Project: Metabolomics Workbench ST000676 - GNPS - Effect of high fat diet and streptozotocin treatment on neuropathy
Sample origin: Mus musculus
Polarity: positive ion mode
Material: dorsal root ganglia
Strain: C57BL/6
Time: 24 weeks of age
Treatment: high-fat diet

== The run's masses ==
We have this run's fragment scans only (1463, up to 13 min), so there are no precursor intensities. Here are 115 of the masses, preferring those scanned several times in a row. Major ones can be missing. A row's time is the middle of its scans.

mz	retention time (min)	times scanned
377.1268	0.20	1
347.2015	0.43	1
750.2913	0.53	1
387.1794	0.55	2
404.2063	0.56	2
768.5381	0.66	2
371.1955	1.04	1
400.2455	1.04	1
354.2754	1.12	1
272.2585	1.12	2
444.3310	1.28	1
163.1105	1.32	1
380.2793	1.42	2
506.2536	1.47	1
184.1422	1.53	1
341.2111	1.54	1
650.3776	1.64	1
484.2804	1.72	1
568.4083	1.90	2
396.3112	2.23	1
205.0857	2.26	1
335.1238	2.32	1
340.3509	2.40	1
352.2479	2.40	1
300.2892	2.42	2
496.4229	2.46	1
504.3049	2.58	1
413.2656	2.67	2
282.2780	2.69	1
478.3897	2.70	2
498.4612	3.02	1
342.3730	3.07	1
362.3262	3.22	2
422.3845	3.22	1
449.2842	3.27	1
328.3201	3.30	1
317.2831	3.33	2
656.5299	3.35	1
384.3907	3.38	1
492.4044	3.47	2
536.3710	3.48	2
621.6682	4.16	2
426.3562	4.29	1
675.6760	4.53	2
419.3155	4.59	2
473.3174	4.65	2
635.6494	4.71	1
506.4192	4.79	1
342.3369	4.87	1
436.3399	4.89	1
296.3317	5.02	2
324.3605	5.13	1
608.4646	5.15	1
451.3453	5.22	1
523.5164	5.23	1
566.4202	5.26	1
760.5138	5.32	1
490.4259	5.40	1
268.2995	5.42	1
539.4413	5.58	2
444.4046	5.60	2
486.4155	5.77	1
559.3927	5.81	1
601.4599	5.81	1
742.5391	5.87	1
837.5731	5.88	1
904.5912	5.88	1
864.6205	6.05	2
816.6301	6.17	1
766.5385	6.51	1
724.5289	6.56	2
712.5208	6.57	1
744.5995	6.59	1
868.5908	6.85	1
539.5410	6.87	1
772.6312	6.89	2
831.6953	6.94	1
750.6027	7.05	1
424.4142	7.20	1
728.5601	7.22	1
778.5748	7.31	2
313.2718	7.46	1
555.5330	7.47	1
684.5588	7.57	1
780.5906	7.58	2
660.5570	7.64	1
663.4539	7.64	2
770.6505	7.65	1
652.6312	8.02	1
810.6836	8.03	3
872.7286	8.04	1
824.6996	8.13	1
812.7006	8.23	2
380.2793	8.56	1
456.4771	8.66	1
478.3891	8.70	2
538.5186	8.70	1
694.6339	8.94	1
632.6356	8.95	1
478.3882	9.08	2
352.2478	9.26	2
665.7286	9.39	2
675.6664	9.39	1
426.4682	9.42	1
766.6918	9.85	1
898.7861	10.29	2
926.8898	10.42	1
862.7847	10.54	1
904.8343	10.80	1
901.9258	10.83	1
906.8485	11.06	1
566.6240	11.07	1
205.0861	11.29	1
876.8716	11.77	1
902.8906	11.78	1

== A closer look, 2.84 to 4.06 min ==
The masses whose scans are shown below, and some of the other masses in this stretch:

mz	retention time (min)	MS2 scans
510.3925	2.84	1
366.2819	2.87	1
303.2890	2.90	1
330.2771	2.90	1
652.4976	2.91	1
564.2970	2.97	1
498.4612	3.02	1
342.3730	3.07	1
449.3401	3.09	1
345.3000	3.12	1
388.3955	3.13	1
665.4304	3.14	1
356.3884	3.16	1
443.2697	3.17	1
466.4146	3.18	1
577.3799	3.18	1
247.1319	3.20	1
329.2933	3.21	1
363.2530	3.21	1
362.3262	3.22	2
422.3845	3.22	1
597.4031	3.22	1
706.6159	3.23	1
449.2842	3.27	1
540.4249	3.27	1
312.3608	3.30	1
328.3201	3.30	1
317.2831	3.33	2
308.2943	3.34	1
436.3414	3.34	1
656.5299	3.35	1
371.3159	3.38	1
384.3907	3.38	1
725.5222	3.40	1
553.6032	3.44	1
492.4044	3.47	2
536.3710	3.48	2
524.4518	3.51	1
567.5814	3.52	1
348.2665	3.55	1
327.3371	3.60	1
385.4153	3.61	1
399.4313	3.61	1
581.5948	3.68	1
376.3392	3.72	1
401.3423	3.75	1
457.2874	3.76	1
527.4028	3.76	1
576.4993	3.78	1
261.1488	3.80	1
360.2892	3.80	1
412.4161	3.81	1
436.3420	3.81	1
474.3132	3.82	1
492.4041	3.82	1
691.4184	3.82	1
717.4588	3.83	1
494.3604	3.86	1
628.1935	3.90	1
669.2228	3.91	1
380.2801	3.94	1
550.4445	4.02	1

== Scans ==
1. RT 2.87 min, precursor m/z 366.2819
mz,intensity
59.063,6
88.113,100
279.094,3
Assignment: By mass alone: 88.113 C5H14N+. Tentative formulas, best first: C22H40NOS+, score 0.64. The first would be C22H39NOS as [M+H]+.

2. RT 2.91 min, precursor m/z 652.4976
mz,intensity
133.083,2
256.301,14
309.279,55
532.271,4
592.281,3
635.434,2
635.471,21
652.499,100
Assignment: Best ion formula, uncertain: C34H70NO10+.
Peak assignments: 256.301 C17H38N+; 309.279 C20H37O2+; 635.471 C34H67O10+ (loss of NH3); 652.499 precursor

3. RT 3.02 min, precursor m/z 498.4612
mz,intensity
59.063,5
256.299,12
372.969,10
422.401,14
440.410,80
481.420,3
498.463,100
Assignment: Tentative formulas, best first: C29H60N3O3+, score 0.13.

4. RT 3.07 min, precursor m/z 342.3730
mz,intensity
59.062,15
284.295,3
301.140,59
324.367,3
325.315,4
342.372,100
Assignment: Best ion formula, uncertain: C22H48NO+.

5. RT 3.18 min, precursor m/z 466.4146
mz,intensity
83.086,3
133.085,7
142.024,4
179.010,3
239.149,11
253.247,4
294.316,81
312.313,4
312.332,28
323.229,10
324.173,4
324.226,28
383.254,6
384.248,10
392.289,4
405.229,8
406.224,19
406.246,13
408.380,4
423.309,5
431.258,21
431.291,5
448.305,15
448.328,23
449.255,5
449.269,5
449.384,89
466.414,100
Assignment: [M+NH4]+ of C25H52O6; a weak lead is CCCCCCCCCCCCCCCOCCOCCOCCOCCOCCO or something close to it.

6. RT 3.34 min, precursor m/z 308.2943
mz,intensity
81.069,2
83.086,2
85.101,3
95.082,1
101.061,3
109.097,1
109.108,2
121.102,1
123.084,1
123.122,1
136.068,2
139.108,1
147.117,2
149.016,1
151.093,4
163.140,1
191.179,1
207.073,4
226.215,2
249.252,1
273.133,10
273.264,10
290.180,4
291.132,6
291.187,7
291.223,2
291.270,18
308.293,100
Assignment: Best ion formula, uncertain: C20H38NO+.

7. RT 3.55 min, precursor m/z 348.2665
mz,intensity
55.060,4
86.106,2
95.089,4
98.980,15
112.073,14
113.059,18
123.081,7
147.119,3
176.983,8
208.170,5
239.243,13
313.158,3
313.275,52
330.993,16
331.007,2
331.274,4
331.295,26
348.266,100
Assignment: Best ion formula, uncertain: C20H39KNO+. This ion alone may not settle the call.

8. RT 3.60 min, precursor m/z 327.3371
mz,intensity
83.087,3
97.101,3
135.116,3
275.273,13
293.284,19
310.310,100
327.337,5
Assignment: C20H43N2O+; most likely C20H42N2O as [M+H]+. No structure assigned.
Peak assignments: 310.310 C20H40NO+ (loss of NH3); 327.337 precursor

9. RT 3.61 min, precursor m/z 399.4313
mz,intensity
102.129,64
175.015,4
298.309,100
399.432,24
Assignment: Tentative formulas, best first: C25H55N2O+, score 0.53. The first would be C25H54N2O as [M+H]+. If C25H55N2O+: assigned ions: 298.309 C19H40NO+, 102.129 C6H16N+.

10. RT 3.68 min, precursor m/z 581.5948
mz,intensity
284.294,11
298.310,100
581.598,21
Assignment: Tentative formulas, best first: C37H77N2O2+, score 0.22.

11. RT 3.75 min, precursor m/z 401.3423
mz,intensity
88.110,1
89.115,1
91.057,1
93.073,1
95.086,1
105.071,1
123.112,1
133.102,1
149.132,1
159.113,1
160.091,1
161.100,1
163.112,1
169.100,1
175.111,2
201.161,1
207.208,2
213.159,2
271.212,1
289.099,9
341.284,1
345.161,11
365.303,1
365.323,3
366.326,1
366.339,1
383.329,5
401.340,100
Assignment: C27H45O2+; most likely C27H44O2 as [M+H]+. No structure assigned.

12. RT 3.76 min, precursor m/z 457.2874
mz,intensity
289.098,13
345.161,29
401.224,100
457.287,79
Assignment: C28H42O3P+; most likely C28H41O3P as [M+H]+. No structure assigned.
Peak assignments: 289.098 C16H18O3P+ (loss of C12H24); 345.161 C20H26O3P+ (loss of C8H16); 401.224 C24H34O3P+ (loss of C4H8); 457.287 precursor
Ranked candidates for C28H41O3P [M+H]+: 27% CC(C)(C)c1cc(C(C)(C)C)c2op(O)oc3c(C(C)(C)C)cc(C(C)(C)C)cc3c2c1; 73% other

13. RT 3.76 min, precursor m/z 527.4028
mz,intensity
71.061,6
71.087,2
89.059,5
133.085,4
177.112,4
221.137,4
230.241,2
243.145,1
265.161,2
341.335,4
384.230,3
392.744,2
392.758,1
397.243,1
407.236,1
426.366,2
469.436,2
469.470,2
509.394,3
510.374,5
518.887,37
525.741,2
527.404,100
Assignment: Neutral losses: NH3 to 510.374. By mass alone: 89.059 C4H9O2+, 71.061 C3H7N2+.

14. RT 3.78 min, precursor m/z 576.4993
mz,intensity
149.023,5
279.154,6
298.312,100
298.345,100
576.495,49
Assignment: Ion formula C36H66NO4+; adduct and structure open. This scan alone may not settle the call.
Peak assignments: 149.023 C8H5O3+; 298.312 C19H40NO+; 298.345 C20H44N+; 576.495 precursor

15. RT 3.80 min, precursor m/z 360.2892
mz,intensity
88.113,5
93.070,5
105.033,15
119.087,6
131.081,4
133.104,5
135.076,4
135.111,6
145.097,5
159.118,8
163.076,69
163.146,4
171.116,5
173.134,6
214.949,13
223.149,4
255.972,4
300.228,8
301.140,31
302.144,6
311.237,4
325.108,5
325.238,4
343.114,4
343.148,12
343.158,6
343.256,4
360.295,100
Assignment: By mass alone: 145.097 C6H13N2O2+, 131.081 C5H11N2O2+, 93.070 C7H9+.

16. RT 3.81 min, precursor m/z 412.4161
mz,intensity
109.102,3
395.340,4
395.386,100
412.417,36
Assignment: C26H54NO2+; most likely C26H50O2 as [M+NH4]+. No structure assigned. Likely class: Fatty Acyls.
Peak assignments: 395.386 C26H51O2+ (loss of NH3); 412.417 precursor

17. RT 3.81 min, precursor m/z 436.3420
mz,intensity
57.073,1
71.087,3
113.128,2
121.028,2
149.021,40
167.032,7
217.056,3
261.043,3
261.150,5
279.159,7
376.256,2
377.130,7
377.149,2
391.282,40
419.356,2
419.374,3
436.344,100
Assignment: Best ion formula, uncertain: C26H46NO4+. This ion alone may not settle the call.

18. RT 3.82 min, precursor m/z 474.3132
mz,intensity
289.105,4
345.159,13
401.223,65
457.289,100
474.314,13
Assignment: Appears at about the same time as scan 12, and the two masses fit one molecule, C28H41O3P, as [M+H]+ there and [M+NH4]+ here. That would make the ion C28H45NO3P+.
Peak assignments: 345.159 C20H26O3P+ (loss of C8H19N); 401.223 C24H34O3P+ (loss of C4H11N); 457.289 C28H42O3P+ (loss of NH3); 474.314 precursor

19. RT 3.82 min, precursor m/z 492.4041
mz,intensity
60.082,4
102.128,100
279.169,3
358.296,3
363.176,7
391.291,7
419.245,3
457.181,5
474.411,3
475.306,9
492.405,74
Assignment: Best ion formula, uncertain: C30H54NO4+. This scan alone may not settle the call.

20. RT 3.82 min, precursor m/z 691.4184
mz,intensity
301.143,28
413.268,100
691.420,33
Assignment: Ion formula C40H60NaO8+; adduct and structure open. This scan alone may not settle the call.
Peak assignments: 301.143 C18H21O4+; 691.420 precursor

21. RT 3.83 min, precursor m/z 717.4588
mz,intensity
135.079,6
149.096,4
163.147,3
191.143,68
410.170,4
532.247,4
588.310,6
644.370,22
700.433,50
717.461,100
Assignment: [M+NH4]+ of C42H57N3O6; best candidate, uncertain: Antioxidant TH-1790, Cc1cc(C(C)(C)C)c(O)c(C)c1Cn1c(=O)n(Cc2c(C)cc(C(C)(C)C)c(O)c2C)c(=O)n(Cc2c(C)cc(C(C)(C)C)c(O)c2C)c1=O. Likely class: Benzene and substituted derivatives.
Peak assignments: 135.079 C9H11O+; 149.096 C10H13O+; 191.143 C13H19O+; 410.170 C22H24N3O5+; 532.247 C30H34N3O6+ (loss of C12H27N); 588.310 C34H42N3O6+ (loss of C8H19N); 644.370 C38H50N3O6+ (loss of C4H11N); 700.433 C42H58N3O6+ (loss of NH3); 717.461 precursor
Ranked candidates for C42H57N3O6 [M+NH4]+: 65% Antioxidant TH-1790, Cc1cc(C(C)(C)C)c(O)c(C)c1Cn1c(=O)n(Cc2c(C)cc(C(C)(C)C)c(O)c2C)c(=O)n(Cc2c(C)cc(C(C)(C)C)c(O)c2C)c1=O; 35% other

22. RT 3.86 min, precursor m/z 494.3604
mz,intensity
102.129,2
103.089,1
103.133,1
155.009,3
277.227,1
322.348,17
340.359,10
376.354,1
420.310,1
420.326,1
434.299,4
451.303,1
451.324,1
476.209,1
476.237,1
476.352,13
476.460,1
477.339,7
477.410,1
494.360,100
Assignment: Probably LPE O-20:1, C25H52NO6P, as [M+H]+. This scan alone may not settle the call.
Peak assignments: 102.129 C6H16N+; 322.348 C22H44N+ (loss of C3H9O6P); 340.359 C22H46NO+ (loss of C3H7O5P); 420.326 C22H47NO4P+ (loss of C3H6O2); 476.352 C25H51NO5P+ (loss of H2O); 494.360 precursor

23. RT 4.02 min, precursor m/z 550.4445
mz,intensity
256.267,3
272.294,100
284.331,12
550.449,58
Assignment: Tentative formulas, best first: C33H60NO5+, score 0.22.

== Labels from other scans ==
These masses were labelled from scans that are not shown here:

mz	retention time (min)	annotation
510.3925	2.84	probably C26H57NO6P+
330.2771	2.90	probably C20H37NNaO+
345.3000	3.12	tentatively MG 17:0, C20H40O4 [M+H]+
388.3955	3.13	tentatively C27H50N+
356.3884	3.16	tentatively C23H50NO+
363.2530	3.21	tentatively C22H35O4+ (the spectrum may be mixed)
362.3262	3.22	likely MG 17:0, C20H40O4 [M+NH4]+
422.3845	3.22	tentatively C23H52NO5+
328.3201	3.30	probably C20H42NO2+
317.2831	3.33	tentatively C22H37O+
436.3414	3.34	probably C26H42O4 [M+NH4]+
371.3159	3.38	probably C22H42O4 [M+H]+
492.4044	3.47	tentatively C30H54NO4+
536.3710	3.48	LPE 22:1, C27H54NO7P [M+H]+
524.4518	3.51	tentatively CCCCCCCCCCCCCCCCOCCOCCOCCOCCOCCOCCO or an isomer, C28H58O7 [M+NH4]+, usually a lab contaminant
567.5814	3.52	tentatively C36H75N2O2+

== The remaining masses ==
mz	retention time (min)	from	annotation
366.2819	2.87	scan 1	no label
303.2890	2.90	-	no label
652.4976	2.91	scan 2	tentatively C34H70NO10+
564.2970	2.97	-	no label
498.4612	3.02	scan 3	no label
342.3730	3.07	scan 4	tentatively C22H48NO+
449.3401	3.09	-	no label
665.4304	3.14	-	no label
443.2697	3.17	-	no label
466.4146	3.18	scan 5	tentatively CCCCCCCCCCCCCCCOCCOCCOCCOCCOCCO or an isomer, C25H52O6 [M+NH4]+, usually a lab contaminant
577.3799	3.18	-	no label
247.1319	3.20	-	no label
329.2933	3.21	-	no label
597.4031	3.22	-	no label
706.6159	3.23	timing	probably [2M+NH4]+ of the molecule that gives 362.3262 (likely MG 17:0)
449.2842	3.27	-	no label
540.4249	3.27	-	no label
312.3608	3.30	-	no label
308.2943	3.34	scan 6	tentatively C20H38NO+
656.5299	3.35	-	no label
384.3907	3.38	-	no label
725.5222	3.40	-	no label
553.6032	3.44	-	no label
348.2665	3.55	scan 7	tentatively C20H39KNO+
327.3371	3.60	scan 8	probably C20H42N2O [M+H]+
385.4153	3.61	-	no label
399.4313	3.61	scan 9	no label
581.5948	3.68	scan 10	no label
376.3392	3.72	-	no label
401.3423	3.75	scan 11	probably C27H44O2 [M+H]+
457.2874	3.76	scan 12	probably C28H41O3P [M+H]+
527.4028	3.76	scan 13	no label
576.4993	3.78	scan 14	probably C36H66NO4+
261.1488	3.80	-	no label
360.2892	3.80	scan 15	no label
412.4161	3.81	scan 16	probably C26H50O2 [M+NH4]+
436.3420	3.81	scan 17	tentatively C26H46NO4+
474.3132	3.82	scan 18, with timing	probably [M+NH4]+ of the molecule that gives 457.2874 (C28H41O3P)
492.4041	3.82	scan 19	tentatively C30H54NO4+
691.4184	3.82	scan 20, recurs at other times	probably C40H60NaO8+ (perhaps background, or a peak's tail)
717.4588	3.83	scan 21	tentatively Antioxidant TH-1790, C42H57N3O6 [M+NH4]+, usually a lab contaminant
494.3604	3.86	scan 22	likely LPE O-20:1, C25H52NO6P [M+H]+
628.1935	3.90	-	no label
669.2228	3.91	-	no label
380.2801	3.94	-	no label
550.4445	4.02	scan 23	no label

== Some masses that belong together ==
- At 3.22 min, 2 masses probably come from one molecule, likely MG 17:0 (C20H40O4): 362.3262 [M+NH4]+ and 706.6159 [2M+NH4]+.
- At 3.76 min, 2 masses probably come from one molecule, C28H41O3P: 457.2874 [M+H]+ and 474.3132 [M+NH4]+.